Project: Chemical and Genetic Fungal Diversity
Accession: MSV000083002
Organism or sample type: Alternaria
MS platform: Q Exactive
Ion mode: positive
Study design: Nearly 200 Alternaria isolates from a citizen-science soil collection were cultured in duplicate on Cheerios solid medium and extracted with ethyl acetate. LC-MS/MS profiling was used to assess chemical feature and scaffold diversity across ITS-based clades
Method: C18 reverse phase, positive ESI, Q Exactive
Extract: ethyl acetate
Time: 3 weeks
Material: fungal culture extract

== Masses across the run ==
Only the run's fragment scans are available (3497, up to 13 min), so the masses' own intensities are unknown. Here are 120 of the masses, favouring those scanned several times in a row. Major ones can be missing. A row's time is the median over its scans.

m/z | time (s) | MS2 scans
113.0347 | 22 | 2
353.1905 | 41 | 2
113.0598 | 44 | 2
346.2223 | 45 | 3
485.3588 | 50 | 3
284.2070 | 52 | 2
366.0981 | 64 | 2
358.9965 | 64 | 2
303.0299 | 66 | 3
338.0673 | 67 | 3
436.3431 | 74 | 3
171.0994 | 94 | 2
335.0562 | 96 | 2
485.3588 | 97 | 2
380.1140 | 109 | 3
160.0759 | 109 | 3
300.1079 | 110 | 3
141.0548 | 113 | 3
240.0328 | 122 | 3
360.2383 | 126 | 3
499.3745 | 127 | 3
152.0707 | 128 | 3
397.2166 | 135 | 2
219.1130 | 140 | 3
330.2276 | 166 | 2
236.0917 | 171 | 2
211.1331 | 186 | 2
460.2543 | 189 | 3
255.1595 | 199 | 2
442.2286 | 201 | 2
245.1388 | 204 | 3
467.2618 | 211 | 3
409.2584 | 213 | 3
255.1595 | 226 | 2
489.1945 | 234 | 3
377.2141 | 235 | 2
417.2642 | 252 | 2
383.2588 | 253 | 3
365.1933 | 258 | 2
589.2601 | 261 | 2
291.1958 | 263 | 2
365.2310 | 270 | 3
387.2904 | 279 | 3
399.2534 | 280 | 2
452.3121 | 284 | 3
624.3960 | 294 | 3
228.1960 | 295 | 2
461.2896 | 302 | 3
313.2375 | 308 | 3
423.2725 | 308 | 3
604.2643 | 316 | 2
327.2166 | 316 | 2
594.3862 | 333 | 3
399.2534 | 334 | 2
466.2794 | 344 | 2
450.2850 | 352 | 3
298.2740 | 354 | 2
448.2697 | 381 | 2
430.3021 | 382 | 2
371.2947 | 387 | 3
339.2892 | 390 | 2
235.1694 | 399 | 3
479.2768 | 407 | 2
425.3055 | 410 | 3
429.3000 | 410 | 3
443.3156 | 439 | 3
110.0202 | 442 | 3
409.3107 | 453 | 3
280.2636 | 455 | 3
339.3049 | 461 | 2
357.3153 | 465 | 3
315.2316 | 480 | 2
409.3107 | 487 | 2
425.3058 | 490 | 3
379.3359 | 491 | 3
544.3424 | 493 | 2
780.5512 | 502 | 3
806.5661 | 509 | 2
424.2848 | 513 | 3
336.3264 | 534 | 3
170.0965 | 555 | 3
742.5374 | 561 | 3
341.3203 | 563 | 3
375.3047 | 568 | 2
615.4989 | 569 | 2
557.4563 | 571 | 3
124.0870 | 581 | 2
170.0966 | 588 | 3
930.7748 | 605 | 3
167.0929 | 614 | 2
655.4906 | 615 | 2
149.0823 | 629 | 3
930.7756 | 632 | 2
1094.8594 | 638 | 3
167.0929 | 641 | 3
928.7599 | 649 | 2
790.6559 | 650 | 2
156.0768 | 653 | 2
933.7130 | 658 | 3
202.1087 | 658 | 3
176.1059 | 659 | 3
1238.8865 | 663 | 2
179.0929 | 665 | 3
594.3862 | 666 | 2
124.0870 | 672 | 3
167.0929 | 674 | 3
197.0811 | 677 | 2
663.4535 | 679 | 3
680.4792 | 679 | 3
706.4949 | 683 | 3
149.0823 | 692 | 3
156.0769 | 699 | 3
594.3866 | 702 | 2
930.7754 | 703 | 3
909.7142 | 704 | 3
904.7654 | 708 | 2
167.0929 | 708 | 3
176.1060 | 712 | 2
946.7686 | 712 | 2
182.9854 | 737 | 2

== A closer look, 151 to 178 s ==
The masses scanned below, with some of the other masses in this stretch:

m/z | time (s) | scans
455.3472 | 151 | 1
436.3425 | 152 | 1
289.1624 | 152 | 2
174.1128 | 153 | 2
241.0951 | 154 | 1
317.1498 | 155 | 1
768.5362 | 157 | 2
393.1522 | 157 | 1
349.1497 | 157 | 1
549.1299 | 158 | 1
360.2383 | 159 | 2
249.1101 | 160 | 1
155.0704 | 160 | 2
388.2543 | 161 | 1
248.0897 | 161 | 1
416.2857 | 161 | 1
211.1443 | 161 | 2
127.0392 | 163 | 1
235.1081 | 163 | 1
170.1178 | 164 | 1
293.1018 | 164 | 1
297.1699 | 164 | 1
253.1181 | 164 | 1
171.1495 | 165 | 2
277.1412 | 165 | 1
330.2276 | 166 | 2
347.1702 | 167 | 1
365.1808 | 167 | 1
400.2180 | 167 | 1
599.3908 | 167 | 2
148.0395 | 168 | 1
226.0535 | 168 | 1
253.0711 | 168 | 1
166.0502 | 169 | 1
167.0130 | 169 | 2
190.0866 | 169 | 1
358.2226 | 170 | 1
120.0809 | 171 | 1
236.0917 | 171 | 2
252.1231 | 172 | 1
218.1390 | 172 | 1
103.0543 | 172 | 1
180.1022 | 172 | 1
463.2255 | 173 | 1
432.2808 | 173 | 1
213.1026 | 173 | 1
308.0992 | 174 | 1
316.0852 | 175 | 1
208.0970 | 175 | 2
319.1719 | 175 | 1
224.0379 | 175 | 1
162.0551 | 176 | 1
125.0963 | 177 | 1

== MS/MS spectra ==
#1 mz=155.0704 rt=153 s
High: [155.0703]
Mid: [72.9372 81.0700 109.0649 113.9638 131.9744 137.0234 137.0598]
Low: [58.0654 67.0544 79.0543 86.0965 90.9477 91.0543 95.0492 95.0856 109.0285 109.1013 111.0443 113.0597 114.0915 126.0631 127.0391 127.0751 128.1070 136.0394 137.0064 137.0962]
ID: Mass differences fit H2O to 137.0598, CH2O2 to 109.0649, C2H4O2 to 95.0492, C2H2O3 to 81.0700. Small ions: 127.0391 C6H7O3+, 113.0597 C6H9O2+, 111.0443 C6H7O2+, 109.0649 C7H9O+, 109.0285 C6H5O2+, 95.0856 C7H11+, 95.0492 C6H7O+, 91.0543 C7H7+, 81.0700 C6H9+, 79.0543 C6H7+, 67.0544 C5H7+.

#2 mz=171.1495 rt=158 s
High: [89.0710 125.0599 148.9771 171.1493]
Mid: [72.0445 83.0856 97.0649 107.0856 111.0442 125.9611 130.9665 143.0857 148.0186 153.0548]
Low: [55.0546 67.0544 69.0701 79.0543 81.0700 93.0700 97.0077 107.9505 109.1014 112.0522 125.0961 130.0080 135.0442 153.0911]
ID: Tentative composition C9H19N2O+.

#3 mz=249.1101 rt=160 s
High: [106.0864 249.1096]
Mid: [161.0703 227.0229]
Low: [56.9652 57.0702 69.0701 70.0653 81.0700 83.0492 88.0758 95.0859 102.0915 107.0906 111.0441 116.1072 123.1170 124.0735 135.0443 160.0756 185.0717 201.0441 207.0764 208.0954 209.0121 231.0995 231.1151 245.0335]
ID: The ion is C12H18NaO4+. Another ion of the same compound would help confirm this.

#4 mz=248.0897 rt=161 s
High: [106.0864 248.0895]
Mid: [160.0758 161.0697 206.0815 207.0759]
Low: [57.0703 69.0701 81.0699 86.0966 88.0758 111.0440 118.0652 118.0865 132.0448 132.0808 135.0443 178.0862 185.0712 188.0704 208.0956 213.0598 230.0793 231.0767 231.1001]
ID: C11H15NNaO4+; most likely C11H15NO4 as [M+Na]+. No structure assigned. This scan alone may not settle the call.
Annotated peaks: m/z 57.0703 C4H9+ loss of C7H6NNaO4; m/z 88.0758 C4H10NO+ loss of C7H5NaO3; m/z 106.0864 C4H12NO2+ loss of C7H3NaO2; m/z 132.0808 C9H10N+ loss of C2H5NaO4; m/z 160.0758 C10H10NO+; m/z 188.0704 C11H10NO2+; m/z 206.0815 C11H12NO3+; m/z 230.0793 C11H13NNaO3+ loss of H2O; m/z 248.0895 precursor

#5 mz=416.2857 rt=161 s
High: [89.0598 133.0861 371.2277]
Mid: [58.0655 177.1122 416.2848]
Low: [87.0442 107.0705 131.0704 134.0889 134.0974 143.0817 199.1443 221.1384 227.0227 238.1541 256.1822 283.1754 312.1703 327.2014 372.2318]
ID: C18H42NO9+; most likely C18H38O9 as [M+NH4]+. No structure assigned. Likely class: Organooxygen compounds.
Ranked candidates for C18H38O9 [M+NH4]+: 3,6,9,12,15,18,21,24-octaoxahexacosan-1-ol, CCOCCOCCOCCOCCOCCOCCOCCOCCO 0.41; other 0.59
Annotated peaks: m/z 87.0442 C4H7O2+; m/z 89.0598 C4H9O2+; m/z 177.1122 C8H17O4+; m/z 283.1754 C12H27O7+ loss of C6H15NO2; m/z 327.2014 C14H31O8+ loss of C4H11NO; m/z 371.2277 C16H35O9+ loss of C2H7N; m/z 416.2848 precursor

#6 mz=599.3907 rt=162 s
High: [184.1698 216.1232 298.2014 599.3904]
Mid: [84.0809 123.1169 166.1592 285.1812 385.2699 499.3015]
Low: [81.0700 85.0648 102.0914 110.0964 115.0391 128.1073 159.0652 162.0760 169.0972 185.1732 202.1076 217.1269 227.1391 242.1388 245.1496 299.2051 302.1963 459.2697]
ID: Tentative composition C31H55N2O9+.
Annotated peaks: m/z 81.0700 C6H9+; m/z 84.0809 C5H10N+; m/z 102.0914 C5H12NO+; m/z 115.0391 C5H7O3+; m/z 159.0652 C7H11O4+; m/z 166.1592 C11H20N+; m/z 184.1698 C11H22NO+; m/z 202.1076 C9H16NO4+; m/z 216.1232 C10H18NO4+; m/z 227.1391 C11H19N2O3+; m/z 242.1388 C12H20NO4+; m/z 245.1496 C11H21N2O4+; m/z 285.1812 C14H25N2O4+; m/z 298.2014 C16H28NO4+; m/z 302.1963 C15H28NO5+; m/z 385.2699 C20H37N2O5+; m/z 499.3015 C25H43N2O8+ loss of C6H12O; m/z 599.3904 precursor

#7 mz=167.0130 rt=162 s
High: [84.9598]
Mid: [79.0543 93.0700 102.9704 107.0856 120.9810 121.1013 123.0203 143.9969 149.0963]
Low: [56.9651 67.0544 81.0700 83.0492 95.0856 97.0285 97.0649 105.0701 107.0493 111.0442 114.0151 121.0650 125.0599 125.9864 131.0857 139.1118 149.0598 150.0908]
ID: Probably not a sample metabolite as such: calcium adduct ion, CaC5H7N2O2+. This scan alone may not settle the call.

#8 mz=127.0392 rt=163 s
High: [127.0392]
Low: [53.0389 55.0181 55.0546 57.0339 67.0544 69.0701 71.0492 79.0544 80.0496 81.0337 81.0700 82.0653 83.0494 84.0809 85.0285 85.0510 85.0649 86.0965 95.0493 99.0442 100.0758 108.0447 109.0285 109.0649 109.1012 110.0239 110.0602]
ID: Mass differences fit H2O to 109.0285, CO to 99.0442, C2H2O to 85.0285, CH2O2 to 81.0337. Small ions: 109.0285 C6H5O2+, 99.0442 C5H7O2+, 95.0493 C6H7O+, 85.0285 C4H5O2+, 83.0494 C5H7O+, 81.0337 C5H5O+, 79.0544 C6H7+, 71.0492 C4H7O+, 67.0544 C5H7+, 57.0339 C3H5O+, 55.0546 C4H7+, 55.0181 C3H3O+, 53.0389 C4H5+.

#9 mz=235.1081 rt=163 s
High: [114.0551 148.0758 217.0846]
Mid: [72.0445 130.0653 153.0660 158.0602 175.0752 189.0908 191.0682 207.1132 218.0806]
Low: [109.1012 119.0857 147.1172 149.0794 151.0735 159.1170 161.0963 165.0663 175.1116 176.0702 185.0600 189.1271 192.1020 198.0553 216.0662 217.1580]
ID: Tentatively N-[3-(2-formamidophenyl)-3-oxopropyl]acetamide, CC(=O)NCCC(=O)c1ccccc1NC=O or a related isomer (C12H14N2O3, [M+H]+).
Ranked candidates for C12H14N2O3 [M+H]+: N-[3-(2-formamidophenyl)-3-oxopropyl]acetamide, CC(=O)NCCC(=O)c1ccccc1NC=O 0.38; other 0.62
Annotated peaks: m/z 72.0445 C3H6NO+ loss of C9H9NO2; m/z 114.0551 C5H8NO2+ loss of C7H7NO; m/z 119.0857 C9H11+ loss of C3H4N2O3; m/z 130.0653 C9H8N+ loss of C3H7NO3; m/z 148.0758 C9H10NO+ loss of C3H5NO2; m/z 153.0660 C7H9N2O2+ loss of C5H6O; m/z 158.0602 C10H8NO+ loss of C2H7NO2; m/z 161.0963 C11H13O+ loss of CH2N2O2; m/z 165.0663 C8H9N2O2+ loss of C4H6O; m/z 175.0752 C11H11O2+ loss of CH4N2O; m/z 176.0702 C10H10NO2+ loss of C2H5NO; m/z 192.1020 C11H14NO2+ loss of HNCO; m/z 207.1132 C11H15N2O2+ loss of CO; m/z 218.0806 C12H12NO3+ loss of NH3

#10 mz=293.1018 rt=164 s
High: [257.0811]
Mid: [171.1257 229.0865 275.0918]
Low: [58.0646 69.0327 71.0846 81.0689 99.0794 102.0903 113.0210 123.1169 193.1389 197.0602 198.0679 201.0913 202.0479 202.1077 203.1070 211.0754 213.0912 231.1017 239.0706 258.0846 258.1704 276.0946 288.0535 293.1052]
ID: Formula C15H16O6, ion [M+H]+. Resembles Altenuene (COc1cc(O)c2c(c1)C1=CC(O)C(O)CC1(C)OC2=O) but not peak for peak; possibly an isomer.
Annotated peaks: m/z 69.0327 C4H5O+; m/z 201.0913 C13H13O2+ loss of C2H4O4; m/z 203.1070 C13H15O2+ loss of C2H2O4; m/z 211.0754 C14H11O2+; m/z 213.0912 C14H13O2+ loss of CH4O4; m/z 229.0865 C14H13O3+ loss of CH2O2 + H2O; m/z 231.1017 C14H15O3+ loss of CH2O3; m/z 239.0706 C15H11O3+ loss of 3 H2O; m/z 257.0811 C15H13O4+ loss of 2 H2O; m/z 275.0918 C15H15O5+ loss of H2O; m/z 293.1052 precursor

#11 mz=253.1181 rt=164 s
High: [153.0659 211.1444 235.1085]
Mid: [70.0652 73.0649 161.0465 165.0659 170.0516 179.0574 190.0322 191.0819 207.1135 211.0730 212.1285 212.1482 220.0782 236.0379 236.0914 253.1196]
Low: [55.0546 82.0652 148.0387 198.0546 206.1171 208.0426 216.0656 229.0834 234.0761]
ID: C12H17N2O4+; most likely C12H16N2O4 as [M+H]+. No structure assigned.
Annotated peaks: m/z 55.0546 C4H7+ loss of C8H10N2O4; m/z 70.0652 C4H8N+ loss of C8H9NO4; m/z 73.0649 C4H9O+ loss of C8H8N2O3; m/z 82.0652 C5H8N+ loss of C7H9NO4; m/z 148.0387 C8H6NO2+ loss of C4H11NO2; m/z 153.0659 C7H9N2O2+ loss of C5H8O2; m/z 161.0465 C9H7NO2+•; m/z 165.0659 C8H9N2O2+ loss of C4H8O2; m/z 179.0574 C9H9NO3+•; m/z 191.0819 C10H11N2O2+ loss of C2H6O2; m/z 207.1135 C11H15N2O2+ loss of CH2O2; m/z 235.1085 C12H15N2O3+ loss of H2O; m/z 236.0914 C12H14NO4+ loss of NH3; m/z 253.1196 precursor

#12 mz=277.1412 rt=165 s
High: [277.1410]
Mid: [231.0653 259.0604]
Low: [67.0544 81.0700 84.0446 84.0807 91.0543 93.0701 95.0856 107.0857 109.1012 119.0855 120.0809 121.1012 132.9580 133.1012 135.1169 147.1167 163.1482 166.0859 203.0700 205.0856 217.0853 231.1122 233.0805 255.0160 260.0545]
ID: Small ions: 163.1482 C12H19+, 147.1167 C11H15+, 135.1169 C10H15+, 120.0809 C8H10N+, 119.0855 C9H11+, 109.1012 C8H13+, 107.0857 C8H11+, 95.0856 C7H11+, 93.0701 C7H9+, 91.0543 C7H7+, 84.0807 C5H10N+, 84.0446 C4H6NO+, 81.0700 C6H9+, 67.0544 C5H7+.

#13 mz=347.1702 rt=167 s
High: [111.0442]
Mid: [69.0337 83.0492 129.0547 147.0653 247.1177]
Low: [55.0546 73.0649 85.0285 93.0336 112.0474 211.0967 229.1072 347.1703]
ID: The ion is C16H27O8+.
Annotated peaks: m/z 69.0337 C4H5O+; m/z 73.0649 C4H9O+; m/z 83.0492 C5H7O+; m/z 93.0336 C6H5O+; m/z 111.0442 C6H7O2+; m/z 129.0547 C6H9O3+; m/z 147.0653 C6H11O4+; m/z 211.0967 C11H15O4+ loss of C5H12O4; m/z 247.1177 C11H19O6+ loss of C5H8O2; m/z 347.1703 precursor

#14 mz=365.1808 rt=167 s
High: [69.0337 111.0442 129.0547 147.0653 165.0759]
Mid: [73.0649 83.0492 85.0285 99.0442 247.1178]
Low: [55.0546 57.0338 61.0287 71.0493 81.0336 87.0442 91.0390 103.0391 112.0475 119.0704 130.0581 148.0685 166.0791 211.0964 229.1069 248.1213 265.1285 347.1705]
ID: C16H29O9+; most likely C16H28O9 as [M+H]+. No structure assigned.
Annotated peaks: m/z 55.0546 C4H7+; m/z 57.0338 C3H5O+; m/z 61.0287 C2H5O2+; m/z 69.0337 C4H5O+; m/z 73.0649 C4H9O+; m/z 81.0336 C5H5O+; m/z 83.0492 C5H7O+; m/z 85.0285 C4H5O2+; m/z 99.0442 C5H7O2+; m/z 111.0442 C6H7O2+; m/z 129.0547 C6H9O3+; m/z 147.0653 C6H11O4+; m/z 165.0759 C6H13O5+; m/z 247.1178 C11H19O6+ loss of C5H10O3; m/z 265.1285 C11H21O7+ loss of C5H8O2; m/z 347.1705 C16H27O8+ loss of H2O

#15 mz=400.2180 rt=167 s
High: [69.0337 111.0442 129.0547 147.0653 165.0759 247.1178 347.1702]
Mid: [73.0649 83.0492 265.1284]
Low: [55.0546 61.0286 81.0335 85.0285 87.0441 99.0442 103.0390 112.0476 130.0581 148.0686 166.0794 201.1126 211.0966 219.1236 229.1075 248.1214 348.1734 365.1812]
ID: C16H34NO10+; most likely C16H30O10 as [M+NH4]+. No structure assigned.
Annotated peaks: m/z 69.0337 C4H5O+; m/z 73.0649 C4H9O+; m/z 83.0492 C5H7O+; m/z 85.0285 C4H5O2+; m/z 99.0442 C5H7O2+; m/z 111.0442 C6H7O2+; m/z 129.0547 C6H9O3+; m/z 147.0653 C6H11O4+; m/z 165.0759 C6H13O5+; m/z 211.0966 C11H15O4+; m/z 265.1284 C11H21O7+ loss of C5H13NO3; m/z 347.1702 C16H27O8+ loss of 2 H2O + NH3; m/z 365.1812 C16H29O9+ loss of H2O + NH3

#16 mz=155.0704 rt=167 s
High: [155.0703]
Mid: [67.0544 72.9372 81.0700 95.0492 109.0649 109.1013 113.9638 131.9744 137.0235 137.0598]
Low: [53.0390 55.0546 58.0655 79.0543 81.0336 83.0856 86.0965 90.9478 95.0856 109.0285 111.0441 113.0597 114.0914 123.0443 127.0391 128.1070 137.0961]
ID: The ion is C8H11O3+.

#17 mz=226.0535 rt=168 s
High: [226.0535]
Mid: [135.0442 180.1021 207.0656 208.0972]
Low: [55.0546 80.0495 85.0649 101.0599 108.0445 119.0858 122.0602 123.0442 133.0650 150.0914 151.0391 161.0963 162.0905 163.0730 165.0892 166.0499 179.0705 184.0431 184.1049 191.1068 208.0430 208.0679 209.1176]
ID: Mass differences fit H2O to 208.0430. Small ions: 150.0914 C9H12NO+, 123.0442 C7H7O2+, 122.0602 C7H8NO+, 119.0858 C9H11+, 108.0445 C6H6NO+, 101.0599 C5H9O2+, 85.0649 C5H9O+, 80.0495 C5H6N+, 55.0546 C4H7+.

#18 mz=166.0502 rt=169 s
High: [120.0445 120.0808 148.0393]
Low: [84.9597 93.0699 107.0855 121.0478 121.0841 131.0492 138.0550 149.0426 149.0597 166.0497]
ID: C8H8NO3+; most likely C8H7NO3 as [M+H]+. No structure assigned.
Ranked candidates for C8H7NO3 [M+H]+: Formylanthranilic acid, O=CNc1ccccc1C(=O)O 0.48; Isatinic acid, Nc1ccccc1C(=O)C(=O)O 0.11; 2-Hydroxy-4H-benzo[1,4]oxazin-3-one, O=C1Nc2ccccc2OC1O 0.09; other 0.32
Annotated peaks: m/z 120.0445 C7H6NO+ loss of CH2O2; m/z 148.0393 C8H6NO2+ loss of H2O; m/z 166.0497 precursor

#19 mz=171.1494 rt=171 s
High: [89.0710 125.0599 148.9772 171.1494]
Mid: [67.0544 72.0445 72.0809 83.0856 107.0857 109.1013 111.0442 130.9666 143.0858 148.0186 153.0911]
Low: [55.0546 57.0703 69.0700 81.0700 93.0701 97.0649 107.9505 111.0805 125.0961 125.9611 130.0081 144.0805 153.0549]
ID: Tentative composition C9H19N2O+.
Annotated peaks: m/z 55.0546 C4H7+ loss of C5H12N2O; m/z 57.0703 C4H9+ loss of C5H10N2O; m/z 67.0544 C5H7+ loss of C4H12N2O; m/z 69.0700 C5H9+ loss of C4H10N2O; m/z 72.0445 C3H6NO+ loss of C6H13N; m/z 72.0809 C4H10N+ loss of C5H9NO; m/z 81.0700 C6H9+ loss of C3H10N2O; m/z 83.0856 C6H11+ loss of C3H8N2O; m/z 89.0710 C3H9N2O+ loss of C6H10; m/z 93.0701 C7H9+; m/z 97.0649 C6H9O+ loss of C3H10N2; m/z 107.0857 C8H11+; m/z 109.1013 C8H13+ loss of CH6N2O; m/z 111.0805 C7H11O+ loss of C2H8N2; m/z 125.0961 C8H13O+ loss of CH6N2; m/z 171.1494 precursor

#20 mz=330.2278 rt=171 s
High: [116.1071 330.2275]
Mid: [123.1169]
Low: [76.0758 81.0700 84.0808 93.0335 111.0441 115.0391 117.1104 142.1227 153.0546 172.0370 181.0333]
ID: C17H32NO5+; most likely C17H31NO5 as [M+H]+. No structure assigned. Likely class: Fatty Acyls.
Ranked candidates for C17H31NO5 [M+H]+: COCCN1C(C)(C)CC(OC(=O)CCCC(=O)O)CC1(C)C (in silico) 0.09; COCCN1C(C)(C)CC(OC(=O)CCC(=O)OC)CC1(C)C (in silico) 0.06; other 0.85
Annotated peaks: m/z 76.0758 C3H10NO+; m/z 81.0700 C6H9+; m/z 84.0808 C5H10N+; m/z 111.0441 C6H7O2+; m/z 115.0391 C5H7O3+; m/z 116.1071 C6H14NO+; m/z 142.1227 C8H16NO+ loss of C9H16O4; m/z 330.2275 precursor

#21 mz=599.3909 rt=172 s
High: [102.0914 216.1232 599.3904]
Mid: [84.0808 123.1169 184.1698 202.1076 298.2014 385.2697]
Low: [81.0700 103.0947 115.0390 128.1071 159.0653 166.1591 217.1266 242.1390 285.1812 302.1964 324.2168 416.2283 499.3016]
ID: Tentative formulas, best first: C31H55N2O9+, score 0.57. If C31H55N2O9+: assigned ions: 385.2697 C20H37N2O5+, 302.1964 C15H28NO5+, 298.2014 C16H28NO4+, 216.1232 C10H18NO4+, 202.1076 C9H16NO4+, 184.1698 C11H22NO+, 166.1591 C11H20N+, 159.0653 C7H11O4+, 128.1071 C7H14NO+, 102.0914 C5H12NO+, 84.0808 C5H10N+, 81.0700 C6H9+.

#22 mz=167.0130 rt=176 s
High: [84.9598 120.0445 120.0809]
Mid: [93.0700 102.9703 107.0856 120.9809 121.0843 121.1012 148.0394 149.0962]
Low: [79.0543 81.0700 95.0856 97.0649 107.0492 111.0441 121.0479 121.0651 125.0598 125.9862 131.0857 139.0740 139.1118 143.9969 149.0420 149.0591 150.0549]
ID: Probably not a sample metabolite as such: calcium adduct ion, CaC5H7N2O2+. This scan alone may not settle the call.

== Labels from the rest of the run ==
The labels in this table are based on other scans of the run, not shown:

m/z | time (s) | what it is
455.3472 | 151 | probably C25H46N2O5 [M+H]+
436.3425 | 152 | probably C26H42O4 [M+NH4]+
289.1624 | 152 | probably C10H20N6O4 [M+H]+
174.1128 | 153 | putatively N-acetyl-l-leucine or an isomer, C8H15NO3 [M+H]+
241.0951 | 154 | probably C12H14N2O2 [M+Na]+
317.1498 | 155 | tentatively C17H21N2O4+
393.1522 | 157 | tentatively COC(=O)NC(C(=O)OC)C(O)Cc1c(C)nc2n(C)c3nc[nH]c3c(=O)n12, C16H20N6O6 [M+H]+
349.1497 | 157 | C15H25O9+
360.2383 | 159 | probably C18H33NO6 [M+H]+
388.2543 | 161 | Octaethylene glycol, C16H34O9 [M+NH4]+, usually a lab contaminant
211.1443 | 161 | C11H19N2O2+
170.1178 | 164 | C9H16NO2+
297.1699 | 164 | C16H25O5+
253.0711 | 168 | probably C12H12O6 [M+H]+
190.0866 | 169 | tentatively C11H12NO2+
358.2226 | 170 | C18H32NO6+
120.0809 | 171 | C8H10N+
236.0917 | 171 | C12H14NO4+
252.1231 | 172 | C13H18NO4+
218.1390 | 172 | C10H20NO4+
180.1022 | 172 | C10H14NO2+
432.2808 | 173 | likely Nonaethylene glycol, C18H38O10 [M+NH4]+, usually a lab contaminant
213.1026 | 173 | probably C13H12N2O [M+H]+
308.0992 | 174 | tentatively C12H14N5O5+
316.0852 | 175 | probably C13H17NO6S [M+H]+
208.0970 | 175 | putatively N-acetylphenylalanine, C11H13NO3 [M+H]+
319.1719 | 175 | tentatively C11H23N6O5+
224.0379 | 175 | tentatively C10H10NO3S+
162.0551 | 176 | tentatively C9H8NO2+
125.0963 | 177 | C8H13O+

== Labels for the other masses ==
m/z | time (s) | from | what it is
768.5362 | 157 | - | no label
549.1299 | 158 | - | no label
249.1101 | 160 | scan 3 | probably C12H18NaO4+
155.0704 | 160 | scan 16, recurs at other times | probably C8H11O3+ (perhaps background, or a peak's tail)
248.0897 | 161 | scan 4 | probably C11H15NO4 [M+Na]+
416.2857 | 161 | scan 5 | probably C18H38O9 [M+NH4]+
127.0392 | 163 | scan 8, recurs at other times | no label (perhaps background, or a peak's tail)
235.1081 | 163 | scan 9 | tentatively N-[3-(2-formamidophenyl)-3-oxopropyl]acetamide or an isomer, C12H14N2O3 [M+H]+
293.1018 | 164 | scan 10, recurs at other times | tentatively Altenuene or an isomer, C15H16O6 [M+H]+ (perhaps background, or a peak's tail)
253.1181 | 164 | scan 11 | probably C12H16N2O4 [M+H]+
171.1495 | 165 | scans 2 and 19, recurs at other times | tentatively C9H19N2O+ (perhaps background, or a peak's tail)
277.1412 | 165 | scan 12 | no label
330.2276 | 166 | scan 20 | probably C17H31NO5 [M+H]+
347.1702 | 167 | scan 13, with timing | probably [M+H-H2O]+ of the molecule that gives 365.1808 (C16H28O9)
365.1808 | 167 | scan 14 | probably C16H28O9 [M+H]+
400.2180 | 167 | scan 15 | probably C16H30O10 [M+NH4]+
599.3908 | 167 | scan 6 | tentatively C31H55N2O9+
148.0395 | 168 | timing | probably [M+H-H2O]+ of the molecule that gives 166.0502 (C8H7NO3)
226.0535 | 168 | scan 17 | no label
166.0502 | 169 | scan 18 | probably C8H7NO3 [M+H]+
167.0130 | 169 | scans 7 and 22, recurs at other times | probably a calcium adduct ion (perhaps background, or a peak's tail)
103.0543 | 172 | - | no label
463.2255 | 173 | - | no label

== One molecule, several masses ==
- At 167 s, 2 masses probably come from one molecule, C16H28O9: 365.1808 [M+H]+ and 347.1702 [M+H-H2O]+.
- At 169 s, 2 masses probably come from one molecule, C8H7NO3: 166.0502 [M+H]+ and 148.0395 [M+H-H2O]+.